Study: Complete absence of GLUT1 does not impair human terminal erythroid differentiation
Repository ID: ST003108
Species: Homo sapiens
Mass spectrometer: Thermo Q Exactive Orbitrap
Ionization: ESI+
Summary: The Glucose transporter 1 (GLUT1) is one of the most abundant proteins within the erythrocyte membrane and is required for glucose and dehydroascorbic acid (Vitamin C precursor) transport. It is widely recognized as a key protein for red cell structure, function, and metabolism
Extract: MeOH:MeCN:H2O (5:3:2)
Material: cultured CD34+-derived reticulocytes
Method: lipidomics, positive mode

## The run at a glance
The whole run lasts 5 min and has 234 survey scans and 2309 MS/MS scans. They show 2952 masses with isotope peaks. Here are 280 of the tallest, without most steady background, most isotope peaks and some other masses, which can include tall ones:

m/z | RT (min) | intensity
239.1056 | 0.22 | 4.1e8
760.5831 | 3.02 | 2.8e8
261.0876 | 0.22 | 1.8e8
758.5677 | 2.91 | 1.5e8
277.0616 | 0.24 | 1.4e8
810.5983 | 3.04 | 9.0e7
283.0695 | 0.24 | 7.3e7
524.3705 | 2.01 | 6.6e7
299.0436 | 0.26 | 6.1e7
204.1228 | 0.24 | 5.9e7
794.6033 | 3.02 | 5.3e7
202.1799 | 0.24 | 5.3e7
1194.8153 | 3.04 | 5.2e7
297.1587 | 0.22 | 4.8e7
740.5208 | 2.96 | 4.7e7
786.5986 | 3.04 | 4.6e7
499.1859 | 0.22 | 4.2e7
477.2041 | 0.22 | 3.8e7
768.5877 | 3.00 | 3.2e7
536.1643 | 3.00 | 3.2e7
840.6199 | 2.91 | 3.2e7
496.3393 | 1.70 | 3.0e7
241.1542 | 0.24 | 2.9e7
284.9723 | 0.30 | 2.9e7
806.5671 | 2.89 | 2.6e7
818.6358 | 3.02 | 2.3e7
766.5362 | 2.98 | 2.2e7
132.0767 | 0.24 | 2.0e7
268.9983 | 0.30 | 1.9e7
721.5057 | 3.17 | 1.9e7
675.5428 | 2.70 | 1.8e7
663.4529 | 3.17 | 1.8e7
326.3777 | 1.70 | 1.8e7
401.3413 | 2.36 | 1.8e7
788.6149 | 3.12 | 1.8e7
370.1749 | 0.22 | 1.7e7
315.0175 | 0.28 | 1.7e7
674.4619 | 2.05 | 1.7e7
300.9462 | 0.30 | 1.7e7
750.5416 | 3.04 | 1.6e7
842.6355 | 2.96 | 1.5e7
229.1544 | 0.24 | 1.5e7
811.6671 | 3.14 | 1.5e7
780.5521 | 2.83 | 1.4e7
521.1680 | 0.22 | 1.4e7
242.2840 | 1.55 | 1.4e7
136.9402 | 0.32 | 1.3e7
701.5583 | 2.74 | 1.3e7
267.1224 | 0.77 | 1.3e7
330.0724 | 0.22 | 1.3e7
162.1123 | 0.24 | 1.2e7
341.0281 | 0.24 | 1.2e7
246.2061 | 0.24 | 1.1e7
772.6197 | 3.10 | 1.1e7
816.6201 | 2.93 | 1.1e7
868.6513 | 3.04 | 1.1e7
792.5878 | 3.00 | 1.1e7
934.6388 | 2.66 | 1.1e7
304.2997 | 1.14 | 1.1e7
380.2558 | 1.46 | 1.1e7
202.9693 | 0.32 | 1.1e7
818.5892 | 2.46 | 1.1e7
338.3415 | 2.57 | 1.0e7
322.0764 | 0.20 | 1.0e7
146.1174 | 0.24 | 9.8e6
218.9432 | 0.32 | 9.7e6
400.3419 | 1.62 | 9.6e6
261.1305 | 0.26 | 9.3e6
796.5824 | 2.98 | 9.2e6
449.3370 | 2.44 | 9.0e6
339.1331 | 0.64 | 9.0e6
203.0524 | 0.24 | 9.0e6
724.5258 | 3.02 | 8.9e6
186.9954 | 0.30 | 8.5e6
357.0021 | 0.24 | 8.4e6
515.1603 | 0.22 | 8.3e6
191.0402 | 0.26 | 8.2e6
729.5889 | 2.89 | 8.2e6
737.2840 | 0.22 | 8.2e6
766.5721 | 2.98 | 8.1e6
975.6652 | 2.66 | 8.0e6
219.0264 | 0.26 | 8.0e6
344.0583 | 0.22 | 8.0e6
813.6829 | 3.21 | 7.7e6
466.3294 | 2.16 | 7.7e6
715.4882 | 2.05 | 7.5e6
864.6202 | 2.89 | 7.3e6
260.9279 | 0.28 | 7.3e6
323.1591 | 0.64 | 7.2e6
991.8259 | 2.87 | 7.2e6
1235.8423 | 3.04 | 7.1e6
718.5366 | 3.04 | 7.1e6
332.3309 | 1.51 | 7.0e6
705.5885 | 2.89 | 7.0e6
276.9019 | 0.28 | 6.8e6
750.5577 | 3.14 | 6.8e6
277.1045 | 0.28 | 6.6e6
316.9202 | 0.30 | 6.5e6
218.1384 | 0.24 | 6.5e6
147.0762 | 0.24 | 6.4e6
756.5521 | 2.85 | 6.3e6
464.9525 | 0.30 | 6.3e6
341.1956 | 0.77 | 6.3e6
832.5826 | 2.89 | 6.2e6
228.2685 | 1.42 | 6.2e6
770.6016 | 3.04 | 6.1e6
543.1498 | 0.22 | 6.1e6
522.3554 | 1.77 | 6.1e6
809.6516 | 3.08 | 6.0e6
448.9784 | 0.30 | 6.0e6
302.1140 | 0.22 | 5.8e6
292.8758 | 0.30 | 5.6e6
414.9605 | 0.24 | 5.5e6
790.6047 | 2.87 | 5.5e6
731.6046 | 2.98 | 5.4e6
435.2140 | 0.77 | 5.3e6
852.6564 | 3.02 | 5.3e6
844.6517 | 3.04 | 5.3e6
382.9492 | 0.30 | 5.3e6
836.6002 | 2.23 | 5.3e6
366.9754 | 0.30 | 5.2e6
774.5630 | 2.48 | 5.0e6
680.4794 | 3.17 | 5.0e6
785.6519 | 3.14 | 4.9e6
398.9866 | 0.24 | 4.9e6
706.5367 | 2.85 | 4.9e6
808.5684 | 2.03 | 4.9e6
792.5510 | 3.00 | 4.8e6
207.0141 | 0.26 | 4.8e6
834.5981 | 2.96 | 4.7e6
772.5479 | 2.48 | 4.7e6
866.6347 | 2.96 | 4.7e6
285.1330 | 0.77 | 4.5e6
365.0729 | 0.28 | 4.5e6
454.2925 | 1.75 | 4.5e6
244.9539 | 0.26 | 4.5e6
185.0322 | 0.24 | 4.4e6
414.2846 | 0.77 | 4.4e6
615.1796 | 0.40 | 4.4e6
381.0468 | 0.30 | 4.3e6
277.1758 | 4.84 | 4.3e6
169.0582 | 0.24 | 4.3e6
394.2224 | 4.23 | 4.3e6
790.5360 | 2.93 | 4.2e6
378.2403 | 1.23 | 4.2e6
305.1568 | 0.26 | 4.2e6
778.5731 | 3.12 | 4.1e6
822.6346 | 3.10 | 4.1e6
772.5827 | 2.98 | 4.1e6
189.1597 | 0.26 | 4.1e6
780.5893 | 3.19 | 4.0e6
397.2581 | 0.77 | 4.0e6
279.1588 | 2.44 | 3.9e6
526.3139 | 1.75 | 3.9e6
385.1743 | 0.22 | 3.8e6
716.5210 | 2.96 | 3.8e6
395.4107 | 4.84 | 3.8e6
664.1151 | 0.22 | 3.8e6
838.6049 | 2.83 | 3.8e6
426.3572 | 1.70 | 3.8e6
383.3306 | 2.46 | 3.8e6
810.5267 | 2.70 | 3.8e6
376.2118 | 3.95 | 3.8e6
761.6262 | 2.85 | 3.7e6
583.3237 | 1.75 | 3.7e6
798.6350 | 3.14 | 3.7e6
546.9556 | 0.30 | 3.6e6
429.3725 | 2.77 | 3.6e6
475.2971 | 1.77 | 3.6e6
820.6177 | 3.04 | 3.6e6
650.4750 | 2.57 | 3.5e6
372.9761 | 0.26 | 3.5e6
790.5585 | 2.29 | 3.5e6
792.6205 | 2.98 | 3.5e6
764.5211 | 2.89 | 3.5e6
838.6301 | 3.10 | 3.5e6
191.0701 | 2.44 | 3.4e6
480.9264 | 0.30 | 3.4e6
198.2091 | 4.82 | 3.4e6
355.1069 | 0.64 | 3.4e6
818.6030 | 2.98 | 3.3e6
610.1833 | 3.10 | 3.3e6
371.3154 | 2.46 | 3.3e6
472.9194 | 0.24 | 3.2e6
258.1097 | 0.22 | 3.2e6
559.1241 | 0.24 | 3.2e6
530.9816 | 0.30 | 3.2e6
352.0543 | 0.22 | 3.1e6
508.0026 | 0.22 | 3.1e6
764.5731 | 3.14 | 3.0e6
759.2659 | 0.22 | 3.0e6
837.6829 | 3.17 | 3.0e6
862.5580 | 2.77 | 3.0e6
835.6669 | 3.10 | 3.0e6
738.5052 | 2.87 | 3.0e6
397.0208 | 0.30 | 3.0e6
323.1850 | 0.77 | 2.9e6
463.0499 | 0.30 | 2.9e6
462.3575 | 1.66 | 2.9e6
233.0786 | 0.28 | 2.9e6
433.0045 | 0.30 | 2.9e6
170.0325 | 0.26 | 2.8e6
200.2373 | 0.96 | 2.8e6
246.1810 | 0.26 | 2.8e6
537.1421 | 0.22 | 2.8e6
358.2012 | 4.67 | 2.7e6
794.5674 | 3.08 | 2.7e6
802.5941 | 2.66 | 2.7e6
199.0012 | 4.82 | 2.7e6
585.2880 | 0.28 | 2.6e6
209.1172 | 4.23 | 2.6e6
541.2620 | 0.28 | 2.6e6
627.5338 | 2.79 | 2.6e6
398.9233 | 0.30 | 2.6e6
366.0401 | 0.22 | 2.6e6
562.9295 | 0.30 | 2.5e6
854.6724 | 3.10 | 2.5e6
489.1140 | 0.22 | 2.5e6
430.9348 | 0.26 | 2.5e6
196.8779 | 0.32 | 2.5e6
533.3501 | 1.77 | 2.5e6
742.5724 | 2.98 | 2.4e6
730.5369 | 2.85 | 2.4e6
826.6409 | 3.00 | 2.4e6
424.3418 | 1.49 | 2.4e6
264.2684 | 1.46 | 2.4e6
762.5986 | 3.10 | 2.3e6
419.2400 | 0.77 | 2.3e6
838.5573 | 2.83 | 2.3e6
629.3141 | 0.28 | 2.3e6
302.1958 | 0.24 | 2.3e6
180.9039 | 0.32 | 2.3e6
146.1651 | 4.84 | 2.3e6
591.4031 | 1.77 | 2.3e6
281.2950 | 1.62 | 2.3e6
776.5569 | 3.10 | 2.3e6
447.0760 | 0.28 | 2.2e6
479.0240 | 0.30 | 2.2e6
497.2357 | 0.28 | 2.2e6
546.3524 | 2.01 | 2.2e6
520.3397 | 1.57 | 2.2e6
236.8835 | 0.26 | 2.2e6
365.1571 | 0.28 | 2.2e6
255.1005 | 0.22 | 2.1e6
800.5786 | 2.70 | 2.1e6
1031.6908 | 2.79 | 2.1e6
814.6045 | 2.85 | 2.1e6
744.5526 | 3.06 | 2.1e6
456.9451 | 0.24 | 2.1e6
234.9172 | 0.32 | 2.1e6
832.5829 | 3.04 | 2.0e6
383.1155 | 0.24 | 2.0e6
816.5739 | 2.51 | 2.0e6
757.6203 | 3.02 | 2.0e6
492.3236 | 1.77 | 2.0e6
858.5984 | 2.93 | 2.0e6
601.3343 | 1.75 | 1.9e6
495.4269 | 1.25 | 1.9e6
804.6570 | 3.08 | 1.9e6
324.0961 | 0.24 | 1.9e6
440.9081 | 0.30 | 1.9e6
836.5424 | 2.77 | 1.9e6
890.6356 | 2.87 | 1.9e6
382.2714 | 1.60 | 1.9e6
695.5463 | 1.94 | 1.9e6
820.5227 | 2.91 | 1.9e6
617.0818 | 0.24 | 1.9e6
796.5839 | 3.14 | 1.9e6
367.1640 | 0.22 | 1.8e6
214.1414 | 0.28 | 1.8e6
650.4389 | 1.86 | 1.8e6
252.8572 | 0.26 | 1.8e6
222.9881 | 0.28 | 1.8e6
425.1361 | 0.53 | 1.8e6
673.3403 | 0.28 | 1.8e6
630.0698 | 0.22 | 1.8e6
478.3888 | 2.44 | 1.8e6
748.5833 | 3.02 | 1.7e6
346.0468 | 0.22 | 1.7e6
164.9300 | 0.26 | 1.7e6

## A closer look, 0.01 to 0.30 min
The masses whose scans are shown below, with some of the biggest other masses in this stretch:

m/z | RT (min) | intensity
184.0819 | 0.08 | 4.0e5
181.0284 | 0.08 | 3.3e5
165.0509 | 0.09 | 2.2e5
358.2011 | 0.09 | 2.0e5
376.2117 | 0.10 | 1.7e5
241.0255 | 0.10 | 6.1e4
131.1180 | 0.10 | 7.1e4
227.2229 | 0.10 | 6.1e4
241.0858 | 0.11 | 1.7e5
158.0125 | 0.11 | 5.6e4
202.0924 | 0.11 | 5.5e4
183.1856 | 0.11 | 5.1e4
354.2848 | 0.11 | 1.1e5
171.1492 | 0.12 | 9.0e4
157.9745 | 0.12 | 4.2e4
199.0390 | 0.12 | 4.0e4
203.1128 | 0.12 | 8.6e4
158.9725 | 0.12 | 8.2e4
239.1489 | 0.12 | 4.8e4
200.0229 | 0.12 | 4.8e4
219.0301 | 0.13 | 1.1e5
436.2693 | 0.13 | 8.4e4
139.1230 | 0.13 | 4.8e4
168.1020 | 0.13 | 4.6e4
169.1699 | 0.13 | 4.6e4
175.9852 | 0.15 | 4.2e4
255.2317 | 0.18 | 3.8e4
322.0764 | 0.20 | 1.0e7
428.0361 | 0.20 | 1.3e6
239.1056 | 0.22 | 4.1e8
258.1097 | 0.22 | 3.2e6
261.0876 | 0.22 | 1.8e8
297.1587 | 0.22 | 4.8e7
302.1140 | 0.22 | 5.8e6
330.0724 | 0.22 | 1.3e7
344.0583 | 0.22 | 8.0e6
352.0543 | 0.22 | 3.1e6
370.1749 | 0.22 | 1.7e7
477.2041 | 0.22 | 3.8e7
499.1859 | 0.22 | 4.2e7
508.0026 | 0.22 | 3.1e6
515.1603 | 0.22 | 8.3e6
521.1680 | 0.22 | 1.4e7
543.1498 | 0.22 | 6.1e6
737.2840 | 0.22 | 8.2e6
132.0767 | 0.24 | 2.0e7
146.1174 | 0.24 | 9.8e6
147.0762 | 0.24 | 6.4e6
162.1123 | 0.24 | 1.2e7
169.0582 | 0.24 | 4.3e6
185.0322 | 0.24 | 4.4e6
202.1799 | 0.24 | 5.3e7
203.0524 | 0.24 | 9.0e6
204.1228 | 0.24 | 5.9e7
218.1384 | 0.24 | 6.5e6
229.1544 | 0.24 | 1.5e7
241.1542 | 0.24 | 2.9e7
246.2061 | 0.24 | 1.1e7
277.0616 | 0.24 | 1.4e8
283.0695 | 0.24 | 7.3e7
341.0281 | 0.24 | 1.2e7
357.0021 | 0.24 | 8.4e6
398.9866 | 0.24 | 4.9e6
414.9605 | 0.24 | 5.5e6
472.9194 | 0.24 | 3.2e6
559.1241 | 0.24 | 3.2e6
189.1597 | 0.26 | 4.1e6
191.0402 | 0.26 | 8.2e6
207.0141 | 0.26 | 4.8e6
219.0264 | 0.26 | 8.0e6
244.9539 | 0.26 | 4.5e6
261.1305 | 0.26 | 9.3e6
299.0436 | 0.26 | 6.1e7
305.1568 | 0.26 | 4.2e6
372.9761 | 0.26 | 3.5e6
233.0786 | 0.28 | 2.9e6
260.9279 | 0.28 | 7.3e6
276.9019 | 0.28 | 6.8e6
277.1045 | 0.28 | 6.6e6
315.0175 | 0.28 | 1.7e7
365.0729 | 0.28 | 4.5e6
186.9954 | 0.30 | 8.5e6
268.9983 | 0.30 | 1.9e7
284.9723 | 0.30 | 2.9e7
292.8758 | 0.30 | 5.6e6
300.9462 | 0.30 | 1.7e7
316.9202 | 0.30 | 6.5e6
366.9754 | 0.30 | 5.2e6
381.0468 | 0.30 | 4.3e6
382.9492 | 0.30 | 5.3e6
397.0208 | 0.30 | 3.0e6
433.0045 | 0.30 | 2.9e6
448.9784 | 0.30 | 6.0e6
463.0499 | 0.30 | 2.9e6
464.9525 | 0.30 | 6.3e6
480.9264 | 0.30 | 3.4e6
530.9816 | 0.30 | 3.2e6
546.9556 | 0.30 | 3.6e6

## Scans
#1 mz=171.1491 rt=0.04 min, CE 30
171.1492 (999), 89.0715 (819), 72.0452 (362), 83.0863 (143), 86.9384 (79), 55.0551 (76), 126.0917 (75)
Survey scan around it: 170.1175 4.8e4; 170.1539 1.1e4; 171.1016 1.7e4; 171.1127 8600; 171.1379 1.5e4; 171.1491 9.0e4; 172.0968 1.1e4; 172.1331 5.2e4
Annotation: Likely formula C9H18N2O ([M+H]+, ion C9H19N2O+). Estimated probability 0.89.
Assigned peaks: 55.0551: C4H7+; 72.0452: C3H6NO+; 83.0863: C6H11+; 89.0715: C3H9N2O+; 126.0917: C7H12NO+; 171.1492: C9H19N2O+ (precursor)
Candidates for C9H18N2O [M+H]+, with the chance of each: 3-Cyclohexyl-1,1-dimethylurea, CN(C)C(=O)NC1CCCCC1 0.14; none of these 0.86

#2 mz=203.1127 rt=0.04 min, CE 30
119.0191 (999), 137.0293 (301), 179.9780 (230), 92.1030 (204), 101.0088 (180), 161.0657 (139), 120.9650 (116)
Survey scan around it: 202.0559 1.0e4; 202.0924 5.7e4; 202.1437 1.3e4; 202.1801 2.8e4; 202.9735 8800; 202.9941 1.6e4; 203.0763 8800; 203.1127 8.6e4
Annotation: Probably not a sample metabolite as such: magnesium adduct ion, MgC8H19O4+. Estimated probability 0.80.

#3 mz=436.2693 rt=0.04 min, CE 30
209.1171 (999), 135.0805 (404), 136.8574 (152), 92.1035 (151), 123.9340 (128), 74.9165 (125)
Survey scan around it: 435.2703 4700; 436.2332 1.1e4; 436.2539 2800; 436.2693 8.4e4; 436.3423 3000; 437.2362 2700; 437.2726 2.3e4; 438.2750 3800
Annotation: [M+NH4]+ of C24H34O6, probably CC(C)OCC(O)COc1ccc(C(C)(C)c2ccc(OCC(O)CO)cc2)cc1. Estimated probability 0.76.
Assigned peaks: 135.0805: C9H11O+; 209.1171: C12H17O3+
Candidates for C24H34O6 [M+NH4]+, with the chance of each: CC(C)OCC(O)COc1ccc(C(C)(C)c2ccc(OCC(O)CO)cc2)cc1 0.76; none of these 0.24

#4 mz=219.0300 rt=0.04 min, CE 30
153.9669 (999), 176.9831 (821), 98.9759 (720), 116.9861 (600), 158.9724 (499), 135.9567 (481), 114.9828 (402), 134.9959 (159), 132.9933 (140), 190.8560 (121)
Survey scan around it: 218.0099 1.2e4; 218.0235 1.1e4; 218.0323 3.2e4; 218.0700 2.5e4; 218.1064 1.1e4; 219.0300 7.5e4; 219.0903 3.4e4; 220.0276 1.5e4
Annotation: Likely inorganic or metal-containing ion. Estimated probability 0.80. The spectrum may be mixed.

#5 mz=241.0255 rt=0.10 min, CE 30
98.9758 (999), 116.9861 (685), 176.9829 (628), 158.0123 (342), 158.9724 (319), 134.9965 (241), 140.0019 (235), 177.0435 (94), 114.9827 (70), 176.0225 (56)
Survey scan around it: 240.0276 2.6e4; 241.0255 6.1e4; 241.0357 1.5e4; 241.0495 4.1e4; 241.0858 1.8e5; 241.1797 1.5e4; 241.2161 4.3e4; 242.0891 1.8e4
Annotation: Likely inorganic or metal-containing ion. Estimated probability 0.80. The spectrum may be mixed.

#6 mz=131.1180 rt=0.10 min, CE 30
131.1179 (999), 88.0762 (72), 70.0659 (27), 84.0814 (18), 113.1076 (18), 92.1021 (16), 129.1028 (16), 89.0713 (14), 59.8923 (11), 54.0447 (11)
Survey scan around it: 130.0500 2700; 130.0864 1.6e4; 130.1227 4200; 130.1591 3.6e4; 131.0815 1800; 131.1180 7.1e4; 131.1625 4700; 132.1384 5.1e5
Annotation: Tentatively 1-Piperazineethanol, OCCN1CCNCC1 or a related isomer (C6H14N2O, [M+H]+). Estimated probability 0.59.
Assigned peaks: 70.0659: C4H8N+; 84.0814: C5H10N+; 88.0762: C4H10NO+; 89.0713: C3H9N2O+; 113.1076: C6H13N2+; 131.1179: C6H15N2O+ (precursor)
Candidates for C6H14N2O [M+H]+, with the chance of each: 1-Piperazineethanol, OCCN1CCNCC1 0.30; 2-[2-(ethylideneamino)ethylamino]ethanol, CC=NCCNCCO 0.04; none of these 0.66

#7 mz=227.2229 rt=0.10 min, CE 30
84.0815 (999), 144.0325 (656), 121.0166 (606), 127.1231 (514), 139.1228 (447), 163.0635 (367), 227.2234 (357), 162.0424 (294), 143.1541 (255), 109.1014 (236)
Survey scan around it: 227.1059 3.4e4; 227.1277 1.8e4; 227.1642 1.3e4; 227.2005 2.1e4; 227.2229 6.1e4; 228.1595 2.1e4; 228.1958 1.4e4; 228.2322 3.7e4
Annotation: Tentative composition C12H27N4+. The spectrum may be mixed.

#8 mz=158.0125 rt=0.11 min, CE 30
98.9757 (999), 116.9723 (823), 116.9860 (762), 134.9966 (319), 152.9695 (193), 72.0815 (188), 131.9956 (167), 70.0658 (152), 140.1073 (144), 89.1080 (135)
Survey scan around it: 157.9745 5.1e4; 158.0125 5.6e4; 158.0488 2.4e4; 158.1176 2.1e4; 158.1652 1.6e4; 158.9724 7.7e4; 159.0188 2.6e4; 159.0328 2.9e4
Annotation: Likely inorganic or metal-containing ion. Estimated probability 0.80. The spectrum may be mixed.

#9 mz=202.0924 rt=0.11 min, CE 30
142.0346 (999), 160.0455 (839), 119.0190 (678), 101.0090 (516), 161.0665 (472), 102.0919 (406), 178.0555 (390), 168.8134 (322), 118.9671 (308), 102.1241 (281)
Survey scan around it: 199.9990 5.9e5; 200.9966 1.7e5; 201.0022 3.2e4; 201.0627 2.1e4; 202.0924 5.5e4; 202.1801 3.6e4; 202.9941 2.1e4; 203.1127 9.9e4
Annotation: Probably not a sample metabolite as such: magnesium adduct ion, MgC7H16NO4+. Estimated probability 0.63. The spectrum may be mixed.

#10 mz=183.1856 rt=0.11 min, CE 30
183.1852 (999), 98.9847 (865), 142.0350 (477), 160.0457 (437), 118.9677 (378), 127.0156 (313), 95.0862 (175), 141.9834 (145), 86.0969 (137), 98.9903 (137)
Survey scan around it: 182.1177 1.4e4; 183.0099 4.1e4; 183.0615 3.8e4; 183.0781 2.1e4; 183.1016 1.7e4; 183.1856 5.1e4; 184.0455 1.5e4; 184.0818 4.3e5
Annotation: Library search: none. Formula: undetermined. Small ions: 95.0862 C7H11+, 86.0969 C5H12N+. The spectrum may be mixed.

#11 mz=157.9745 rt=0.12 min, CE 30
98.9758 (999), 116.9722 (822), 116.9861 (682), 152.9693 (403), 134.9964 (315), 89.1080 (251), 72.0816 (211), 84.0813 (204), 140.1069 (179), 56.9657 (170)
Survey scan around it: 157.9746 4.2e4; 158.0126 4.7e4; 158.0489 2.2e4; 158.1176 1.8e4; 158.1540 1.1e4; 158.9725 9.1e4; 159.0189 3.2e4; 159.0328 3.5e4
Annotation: Likely inorganic or metal-containing ion. Estimated probability 0.80. The spectrum may be mixed.

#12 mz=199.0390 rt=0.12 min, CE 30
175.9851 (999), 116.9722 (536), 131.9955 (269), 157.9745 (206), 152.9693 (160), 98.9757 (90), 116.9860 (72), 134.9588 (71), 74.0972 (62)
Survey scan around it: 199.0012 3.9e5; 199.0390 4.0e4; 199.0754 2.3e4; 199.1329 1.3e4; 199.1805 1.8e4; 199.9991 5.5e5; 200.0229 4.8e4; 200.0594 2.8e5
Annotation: Likely inorganic or metal-containing ion. Estimated probability 0.80. The spectrum may be mixed.

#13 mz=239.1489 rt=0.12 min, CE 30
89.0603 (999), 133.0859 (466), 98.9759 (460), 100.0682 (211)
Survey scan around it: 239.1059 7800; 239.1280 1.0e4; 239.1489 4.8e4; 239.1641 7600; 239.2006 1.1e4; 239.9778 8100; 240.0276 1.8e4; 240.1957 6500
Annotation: Tentatively pentaethylene glycol, OCCOCCOCCOCCOCCO (C10H22O6, [M+H]+). Estimated probability 0.67. The spectrum may be mixed.
Assigned peaks: 89.0603: C4H9O2+; 133.0859: C6H13O3+
Candidates for C10H22O6 [M+H]+, with the chance of each: pentaethylene glycol, OCCOCCOCCOCCOCCO 0.67; none of these 0.33

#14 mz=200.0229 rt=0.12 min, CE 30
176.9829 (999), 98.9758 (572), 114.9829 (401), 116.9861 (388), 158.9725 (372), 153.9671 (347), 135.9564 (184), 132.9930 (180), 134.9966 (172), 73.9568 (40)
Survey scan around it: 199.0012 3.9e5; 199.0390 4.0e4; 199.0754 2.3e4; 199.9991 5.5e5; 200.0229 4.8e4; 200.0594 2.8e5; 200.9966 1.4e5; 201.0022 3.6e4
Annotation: Likely inorganic or metal-containing ion. Estimated probability 0.80. The spectrum may be mixed.

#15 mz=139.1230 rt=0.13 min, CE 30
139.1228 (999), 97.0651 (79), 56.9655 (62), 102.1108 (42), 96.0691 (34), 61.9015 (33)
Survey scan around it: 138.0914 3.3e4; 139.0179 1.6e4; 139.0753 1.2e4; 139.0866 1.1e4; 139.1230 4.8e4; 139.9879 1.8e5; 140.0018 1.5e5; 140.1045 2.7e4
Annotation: Tentative composition C8H15N2+. The spectrum may be mixed.

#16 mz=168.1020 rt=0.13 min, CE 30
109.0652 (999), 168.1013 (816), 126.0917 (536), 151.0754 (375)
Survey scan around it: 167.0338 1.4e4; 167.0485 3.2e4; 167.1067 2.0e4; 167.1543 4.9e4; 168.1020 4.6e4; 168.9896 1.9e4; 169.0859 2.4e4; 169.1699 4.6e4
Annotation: Likely formula C9H13NO2 ([M+H]+, ion C9H14NO2+). Estimated probability 0.74.
Assigned peaks: 109.0652: C7H9O+; 126.0917: C7H12NO+; 151.0754: C9H11O2+; 168.1013: C9H14NO2+ (precursor)
Candidates, with the chance of each: Azaspirodecanedione, O=C1CC2(CCCC2)CC(=O)N1 as [M+H]+ 0.30; p-Tolyl acetate, CC(=O)Oc1ccc(C)cc1 as [M+NH4]+ 0.12; o-Tolyl acetate, CC(=O)Oc1ccccc1C as [M+NH4]+ 0.04; none of these 0.54

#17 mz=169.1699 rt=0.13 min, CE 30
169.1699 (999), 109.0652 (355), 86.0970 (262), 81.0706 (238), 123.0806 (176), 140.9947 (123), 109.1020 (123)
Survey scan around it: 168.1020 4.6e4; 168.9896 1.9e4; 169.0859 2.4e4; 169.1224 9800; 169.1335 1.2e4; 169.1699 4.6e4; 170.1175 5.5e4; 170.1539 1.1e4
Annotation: Tentative composition C10H21N2+. This scan alone may not settle the call. The spectrum may be mixed.

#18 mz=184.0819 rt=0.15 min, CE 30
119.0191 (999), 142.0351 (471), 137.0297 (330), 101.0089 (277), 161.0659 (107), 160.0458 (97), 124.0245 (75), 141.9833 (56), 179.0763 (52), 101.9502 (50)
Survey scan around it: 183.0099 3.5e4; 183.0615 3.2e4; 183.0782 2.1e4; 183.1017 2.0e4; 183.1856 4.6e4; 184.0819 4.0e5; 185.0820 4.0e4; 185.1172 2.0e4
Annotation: Probably not a sample metabolite as such: magnesium adduct ion, MgC7H14NO3+. Estimated probability 0.67.

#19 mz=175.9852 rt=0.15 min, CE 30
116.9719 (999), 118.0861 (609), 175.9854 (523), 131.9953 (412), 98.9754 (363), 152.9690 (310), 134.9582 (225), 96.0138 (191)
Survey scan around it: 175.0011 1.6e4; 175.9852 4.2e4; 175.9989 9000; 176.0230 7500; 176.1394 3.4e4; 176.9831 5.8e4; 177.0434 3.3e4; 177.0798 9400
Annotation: Likely inorganic or metal-containing ion. Estimated probability 0.80. The spectrum may be mixed.

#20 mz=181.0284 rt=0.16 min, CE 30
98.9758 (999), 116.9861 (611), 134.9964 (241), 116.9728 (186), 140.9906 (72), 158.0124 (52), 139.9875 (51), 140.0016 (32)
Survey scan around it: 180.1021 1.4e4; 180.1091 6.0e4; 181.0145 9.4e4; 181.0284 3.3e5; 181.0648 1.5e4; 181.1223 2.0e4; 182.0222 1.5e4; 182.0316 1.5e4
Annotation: Likely inorganic or metal-containing ion. Estimated probability 0.80.

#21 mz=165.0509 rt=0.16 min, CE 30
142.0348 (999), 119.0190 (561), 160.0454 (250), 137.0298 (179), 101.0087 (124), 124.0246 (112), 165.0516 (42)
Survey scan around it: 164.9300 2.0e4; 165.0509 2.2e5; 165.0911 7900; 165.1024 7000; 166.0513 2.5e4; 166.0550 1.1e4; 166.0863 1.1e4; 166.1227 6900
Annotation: Probably not a sample metabolite as such: magnesium adduct ion, MgC6H9N2O2+. Estimated probability 0.94.

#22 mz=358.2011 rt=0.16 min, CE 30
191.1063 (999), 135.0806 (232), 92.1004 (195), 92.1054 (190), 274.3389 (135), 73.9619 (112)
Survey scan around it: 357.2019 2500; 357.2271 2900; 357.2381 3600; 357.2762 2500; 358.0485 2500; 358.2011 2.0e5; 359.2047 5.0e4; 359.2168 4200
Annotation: Ion formula C21H28NO4+; adduct and structure open. This scan alone may not settle the call.

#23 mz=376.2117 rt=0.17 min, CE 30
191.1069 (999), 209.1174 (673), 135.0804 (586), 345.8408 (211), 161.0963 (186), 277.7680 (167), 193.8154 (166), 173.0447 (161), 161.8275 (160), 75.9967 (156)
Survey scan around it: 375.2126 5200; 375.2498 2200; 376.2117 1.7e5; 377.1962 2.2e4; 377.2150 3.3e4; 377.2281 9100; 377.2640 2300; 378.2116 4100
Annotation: [M+NH4]+ of C21H26O5, probably Bisphenol A (2,3-dihydroxypropyl) glycidyl ether, CC(C)(c1ccc(OCC(O)CO)cc1)c1ccc(OCC2CO2)cc1. Estimated probability 0.85.
Assigned peaks: 135.0804: C9H11O+; 161.0963: C11H13O+; 173.0447: C7H9O5+; 191.1069: C12H15O2+; 209.1174: C12H17O3+
Candidates for C21H26O5 [M+NH4]+, with the chance of each: Bisphenol A (2,3-dihydroxypropyl) glycidyl ether, CC(C)(c1ccc(OCC(O)CO)cc1)c1ccc(OCC2CO2)cc1 0.85; none of these 0.15

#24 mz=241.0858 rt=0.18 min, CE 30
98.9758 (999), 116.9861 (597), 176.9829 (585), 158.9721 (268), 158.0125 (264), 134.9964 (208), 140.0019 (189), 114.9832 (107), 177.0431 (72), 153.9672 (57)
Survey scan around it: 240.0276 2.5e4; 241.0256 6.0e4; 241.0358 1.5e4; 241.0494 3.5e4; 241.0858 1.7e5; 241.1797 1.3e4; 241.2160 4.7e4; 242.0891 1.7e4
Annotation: Probably not a sample metabolite as such: calcium adduct ion, CaC9H17N2O3+. Estimated probability 0.76. The spectrum may be mixed.

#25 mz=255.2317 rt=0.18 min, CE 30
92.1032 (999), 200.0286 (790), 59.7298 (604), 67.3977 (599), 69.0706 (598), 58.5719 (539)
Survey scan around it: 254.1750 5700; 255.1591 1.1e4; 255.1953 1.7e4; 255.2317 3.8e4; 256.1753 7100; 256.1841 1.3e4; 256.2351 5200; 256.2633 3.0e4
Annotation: Tentative composition C16H31O2+. Much of the strong signal is not assigned to this ion.

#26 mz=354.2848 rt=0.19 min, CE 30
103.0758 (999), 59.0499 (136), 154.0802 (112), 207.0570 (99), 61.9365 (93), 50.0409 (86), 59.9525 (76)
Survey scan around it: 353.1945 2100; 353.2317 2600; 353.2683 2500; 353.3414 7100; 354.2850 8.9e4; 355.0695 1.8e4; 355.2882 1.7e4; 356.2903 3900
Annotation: Tentative composition C17H40NO6+. This scan alone may not settle the call. Estimated probability 0.69.
Assigned peaks: 59.0499: C3H7O+; 103.0758: C5H11O2+
Candidates for C17H36O6 [M+NH4]+, with the chance of each: CCCCCCOCCOCCOCCOCCOCCOC 0.14; none of these 0.86

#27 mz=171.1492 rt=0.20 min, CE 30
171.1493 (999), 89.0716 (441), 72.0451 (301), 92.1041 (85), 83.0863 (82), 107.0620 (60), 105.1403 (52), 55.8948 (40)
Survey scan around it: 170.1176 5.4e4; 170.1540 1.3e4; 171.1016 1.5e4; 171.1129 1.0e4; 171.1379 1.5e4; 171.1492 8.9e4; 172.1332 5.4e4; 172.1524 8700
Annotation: Likely formula C9H18N2O ([M+H]+, ion C9H19N2O+). Estimated probability 0.88.
Assigned peaks: 72.0451: C3H6NO+; 83.0863: C6H11+; 89.0716: C3H9N2O+; 171.1493: C9H19N2O+ (precursor)
Candidates for C9H18N2O [M+H]+, with the chance of each: 3-Cyclohexyl-1,1-dimethylurea, CN(C)C(=O)NC1CCCCC1 0.14; none of these 0.86

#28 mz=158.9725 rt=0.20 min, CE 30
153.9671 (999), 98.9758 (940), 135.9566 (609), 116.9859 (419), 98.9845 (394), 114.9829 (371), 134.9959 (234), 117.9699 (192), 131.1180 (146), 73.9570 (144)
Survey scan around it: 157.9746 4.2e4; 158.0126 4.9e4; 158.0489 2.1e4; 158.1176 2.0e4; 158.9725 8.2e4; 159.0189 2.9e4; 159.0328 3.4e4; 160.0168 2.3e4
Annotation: Likely inorganic or metal-containing ion. Estimated probability 0.80. The spectrum may be mixed.

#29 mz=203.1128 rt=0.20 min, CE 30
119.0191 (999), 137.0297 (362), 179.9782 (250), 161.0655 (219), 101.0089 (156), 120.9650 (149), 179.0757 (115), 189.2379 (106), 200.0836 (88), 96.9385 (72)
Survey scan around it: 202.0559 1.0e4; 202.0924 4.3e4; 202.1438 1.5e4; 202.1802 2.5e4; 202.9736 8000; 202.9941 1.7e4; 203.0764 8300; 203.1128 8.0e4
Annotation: Probably not a sample metabolite as such: magnesium adduct ion, MgC8H19O4+. Estimated probability 0.80.

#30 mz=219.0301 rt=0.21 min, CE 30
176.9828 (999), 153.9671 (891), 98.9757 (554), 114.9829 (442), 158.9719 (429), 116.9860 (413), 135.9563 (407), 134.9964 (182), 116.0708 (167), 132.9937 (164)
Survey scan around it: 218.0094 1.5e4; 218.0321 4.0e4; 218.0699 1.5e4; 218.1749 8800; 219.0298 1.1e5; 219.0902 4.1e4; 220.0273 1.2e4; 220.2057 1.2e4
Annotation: Likely inorganic or metal-containing ion. Estimated probability 0.80.

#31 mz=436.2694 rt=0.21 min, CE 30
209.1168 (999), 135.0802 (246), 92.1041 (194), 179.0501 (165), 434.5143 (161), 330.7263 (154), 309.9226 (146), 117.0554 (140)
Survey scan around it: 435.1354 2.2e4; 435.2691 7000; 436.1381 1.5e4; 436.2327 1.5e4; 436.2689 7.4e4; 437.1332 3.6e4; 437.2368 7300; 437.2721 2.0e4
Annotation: Tentative composition C24H38NO6+. This scan alone may not settle the call.

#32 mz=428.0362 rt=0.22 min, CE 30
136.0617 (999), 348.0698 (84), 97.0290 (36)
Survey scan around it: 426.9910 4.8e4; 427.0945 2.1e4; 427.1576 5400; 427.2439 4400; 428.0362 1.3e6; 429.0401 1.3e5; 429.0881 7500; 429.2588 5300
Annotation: Tentatively Adenosine 5'-diphosphate, Nc1ncnc2c1ncn2C1OC(COP(=O)(O)OP(=O)(O)O)C(O)C1O (C10H15N5O10P2, [M+H]+). Estimated probability 0.69.
Candidates for C10H15N5O10P2 [M+H]+, with the chance of each: Adenosine 5'-diphosphate, Nc1ncnc2c1ncn2C1OC(COP(=O)(O)OP(=O)(O)O)C(O)C1O 0.69; Adenosine 3',5'-diphosphate, Nc1ncnc2c1ncn2C1OC(COP(=O)(O)O)C(OP(=O)(O)O)C1O 0.05; none of these 0.26

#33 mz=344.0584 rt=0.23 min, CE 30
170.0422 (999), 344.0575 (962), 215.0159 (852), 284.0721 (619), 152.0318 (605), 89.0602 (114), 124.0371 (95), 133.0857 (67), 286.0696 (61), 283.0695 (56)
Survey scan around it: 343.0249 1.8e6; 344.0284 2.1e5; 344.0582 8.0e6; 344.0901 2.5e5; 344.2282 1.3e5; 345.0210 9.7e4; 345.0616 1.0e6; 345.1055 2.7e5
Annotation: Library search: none. Formula: undetermined. Neutral losses: C5H7NO3 to 215.0159. Small ions: 89.0602 C4H9O2+.

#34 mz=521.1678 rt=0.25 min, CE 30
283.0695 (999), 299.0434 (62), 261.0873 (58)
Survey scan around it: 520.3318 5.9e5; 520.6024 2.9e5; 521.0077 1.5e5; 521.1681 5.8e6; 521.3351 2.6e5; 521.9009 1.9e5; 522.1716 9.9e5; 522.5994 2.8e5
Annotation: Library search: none. Formula: undetermined.

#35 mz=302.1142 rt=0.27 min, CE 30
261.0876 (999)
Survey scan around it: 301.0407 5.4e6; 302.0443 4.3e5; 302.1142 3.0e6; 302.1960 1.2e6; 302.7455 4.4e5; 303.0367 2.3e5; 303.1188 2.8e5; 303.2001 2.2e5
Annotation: Tentative composition C10H21N3NaO4S+. Another ion of the same compound would help confirm this.

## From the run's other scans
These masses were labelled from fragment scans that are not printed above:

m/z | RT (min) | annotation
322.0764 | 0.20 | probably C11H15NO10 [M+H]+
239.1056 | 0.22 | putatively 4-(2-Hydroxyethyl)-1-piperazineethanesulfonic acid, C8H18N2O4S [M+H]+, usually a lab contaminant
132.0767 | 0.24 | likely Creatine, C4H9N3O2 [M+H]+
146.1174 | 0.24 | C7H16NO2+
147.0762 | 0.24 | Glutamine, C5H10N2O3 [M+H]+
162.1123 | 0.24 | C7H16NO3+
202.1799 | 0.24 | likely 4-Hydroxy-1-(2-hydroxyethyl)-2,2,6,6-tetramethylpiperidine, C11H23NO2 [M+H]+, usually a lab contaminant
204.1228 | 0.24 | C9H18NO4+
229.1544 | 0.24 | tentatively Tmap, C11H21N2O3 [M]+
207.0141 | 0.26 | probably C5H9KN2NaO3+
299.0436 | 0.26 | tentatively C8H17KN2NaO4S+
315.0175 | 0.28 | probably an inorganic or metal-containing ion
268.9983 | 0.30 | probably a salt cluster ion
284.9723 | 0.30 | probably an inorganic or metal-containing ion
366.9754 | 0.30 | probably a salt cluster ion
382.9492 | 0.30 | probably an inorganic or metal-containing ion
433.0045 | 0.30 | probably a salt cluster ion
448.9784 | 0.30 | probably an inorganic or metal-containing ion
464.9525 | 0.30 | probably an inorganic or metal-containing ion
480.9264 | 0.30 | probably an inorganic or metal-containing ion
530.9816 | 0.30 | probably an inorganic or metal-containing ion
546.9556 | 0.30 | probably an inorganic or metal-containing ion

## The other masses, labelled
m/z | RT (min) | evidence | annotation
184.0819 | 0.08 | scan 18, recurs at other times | probably a magnesium adduct ion (perhaps background, or a peak's tail)
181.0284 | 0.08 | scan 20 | probably an inorganic or metal-containing ion
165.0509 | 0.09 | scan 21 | probably a magnesium adduct ion
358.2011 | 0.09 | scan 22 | probably C21H28NO4+
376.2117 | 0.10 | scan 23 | likely Bisphenol A (2,3-dihydroxypropyl) glycidyl ether, C21H26O5 [M+NH4]+, usually a lab contaminant
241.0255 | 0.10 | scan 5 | probably an inorganic or metal-containing ion
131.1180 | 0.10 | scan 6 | tentatively 1-Piperazineethanol or an isomer, C6H14N2O [M+H]+, usually a lab contaminant
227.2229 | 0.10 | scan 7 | tentatively C12H27N4+ (the spectrum may be mixed)
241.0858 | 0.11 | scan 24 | probably a calcium adduct ion
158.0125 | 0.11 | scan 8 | probably an inorganic or metal-containing ion
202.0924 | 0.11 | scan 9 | probably a magnesium adduct ion
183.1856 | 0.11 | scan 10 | no label
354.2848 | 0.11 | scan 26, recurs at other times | tentatively C17H40NO6+ (perhaps background, or a peak's tail)
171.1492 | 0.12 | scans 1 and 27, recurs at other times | probably C9H18N2O [M+H]+ (perhaps background, or a peak's tail)
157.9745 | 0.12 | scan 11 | probably an inorganic or metal-containing ion
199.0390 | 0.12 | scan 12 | probably an inorganic or metal-containing ion
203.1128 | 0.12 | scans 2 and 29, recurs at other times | probably a magnesium adduct ion (perhaps background, or a peak's tail)
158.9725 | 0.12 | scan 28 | probably an inorganic or metal-containing ion
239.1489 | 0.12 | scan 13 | tentatively pentaethylene glycol, C10H22O6 [M+H]+ (the spectrum may be mixed), usually a lab contaminant
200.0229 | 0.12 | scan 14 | probably an inorganic or metal-containing ion
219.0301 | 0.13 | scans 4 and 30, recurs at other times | probably an inorganic or metal-containing ion (perhaps background, or a peak's tail)
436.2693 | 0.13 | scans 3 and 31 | likely CC(C)OCC(O)COc1ccc(C(C)(C)c2ccc(OCC(O)CO)cc2)cc1, C24H34O6 [M+NH4]+, usually a lab contaminant
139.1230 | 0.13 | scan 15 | tentatively C8H15N2+ (the spectrum may be mixed)
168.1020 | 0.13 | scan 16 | probably C9H13NO2 [M+H]+
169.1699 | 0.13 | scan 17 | tentatively C10H21N2+ (the spectrum may be mixed)
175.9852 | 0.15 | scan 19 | probably an inorganic or metal-containing ion
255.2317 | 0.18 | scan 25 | tentatively C16H31O2+ (the spectrum may be mixed)
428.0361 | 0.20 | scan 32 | tentatively Adenosine 5'-diphosphate, C10H15N5O10P2 [M+H]+
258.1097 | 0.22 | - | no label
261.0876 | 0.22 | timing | probably [M+Na]+ of the molecule that gives 239.1056 (C8H18N2O4S), usually a lab contaminant
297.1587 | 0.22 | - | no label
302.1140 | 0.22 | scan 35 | tentatively C10H21N3NaO4S+
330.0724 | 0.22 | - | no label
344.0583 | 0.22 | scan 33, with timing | probably [M+Na]+ of the molecule that gives 322.0764 (C11H15NO10)
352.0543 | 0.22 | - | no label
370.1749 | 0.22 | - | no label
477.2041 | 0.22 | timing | probably [2M+H]+ of the molecule that gives 239.1056 (C8H18N2O4S), usually a lab contaminant
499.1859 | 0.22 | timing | probably [2M+Na]+ of the molecule that gives 239.1056 (C8H18N2O4S), usually a lab contaminant
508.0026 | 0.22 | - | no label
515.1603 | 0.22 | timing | probably [2M+K]+ of the molecule that gives 239.1056 (C8H18N2O4S), usually a lab contaminant
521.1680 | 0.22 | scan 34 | no label
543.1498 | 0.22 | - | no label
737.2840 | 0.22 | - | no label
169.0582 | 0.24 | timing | probably [M+Na]+ of the molecule that gives 147.0762 (Glutamine)
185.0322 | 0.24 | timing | probably [M+K]+ of the molecule that gives 147.0762 (Glutamine)
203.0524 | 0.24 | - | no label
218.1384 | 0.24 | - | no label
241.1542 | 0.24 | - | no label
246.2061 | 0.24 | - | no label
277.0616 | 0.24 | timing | probably [M+K]+ of the molecule that gives 239.1056 (C8H18N2O4S), usually a lab contaminant
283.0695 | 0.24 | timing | probably [M+2Na-H]+ of the molecule that gives 239.1056 (C8H18N2O4S), usually a lab contaminant
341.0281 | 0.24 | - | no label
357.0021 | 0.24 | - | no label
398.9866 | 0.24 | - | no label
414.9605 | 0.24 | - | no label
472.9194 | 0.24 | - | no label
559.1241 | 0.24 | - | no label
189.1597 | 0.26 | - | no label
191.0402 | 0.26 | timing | probably [M+2Na-H]+ of the molecule that gives 147.0762 (Glutamine)
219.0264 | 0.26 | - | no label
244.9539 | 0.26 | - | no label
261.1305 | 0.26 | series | likely an ethoxylated polymer, one of a series with steps of C2H4O
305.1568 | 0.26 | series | likely an ethoxylated polymer, one of a series with steps of C2H4O
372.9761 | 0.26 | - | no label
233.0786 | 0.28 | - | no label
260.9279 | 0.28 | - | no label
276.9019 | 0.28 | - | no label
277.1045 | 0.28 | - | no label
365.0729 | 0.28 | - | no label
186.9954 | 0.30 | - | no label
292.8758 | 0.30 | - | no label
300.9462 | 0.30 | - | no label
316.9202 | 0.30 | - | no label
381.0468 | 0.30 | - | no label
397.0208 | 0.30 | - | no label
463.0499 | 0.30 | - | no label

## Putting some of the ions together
- At 0.20 min, 2 masses probably come from one molecule, C11H15NO10: 322.0764 [M+H]+ and 344.0583 [M+Na]+.
- At 0.22 min, 7 masses probably come from one molecule, putatively 4-(2-Hydroxyethyl)-1-piperazineethanesulfonic acid (C8H18N2O4S), usually a lab contaminant: 239.1056 [M+H]+, 261.0876 [M+Na]+, 277.0616 [M+K]+, 283.0695 [M+2Na-H]+, 477.2041 [2M+H]+, 499.1859 [2M+Na]+ and 515.1603 [2M+K]+.
- At 0.24 min, 4 masses probably come from one molecule, Glutamine (C5H10N2O3): 147.0762 [M+H]+, 169.0582 [M+Na]+, 185.0322 [M+K]+ and 191.0402 [M+2Na-H]+.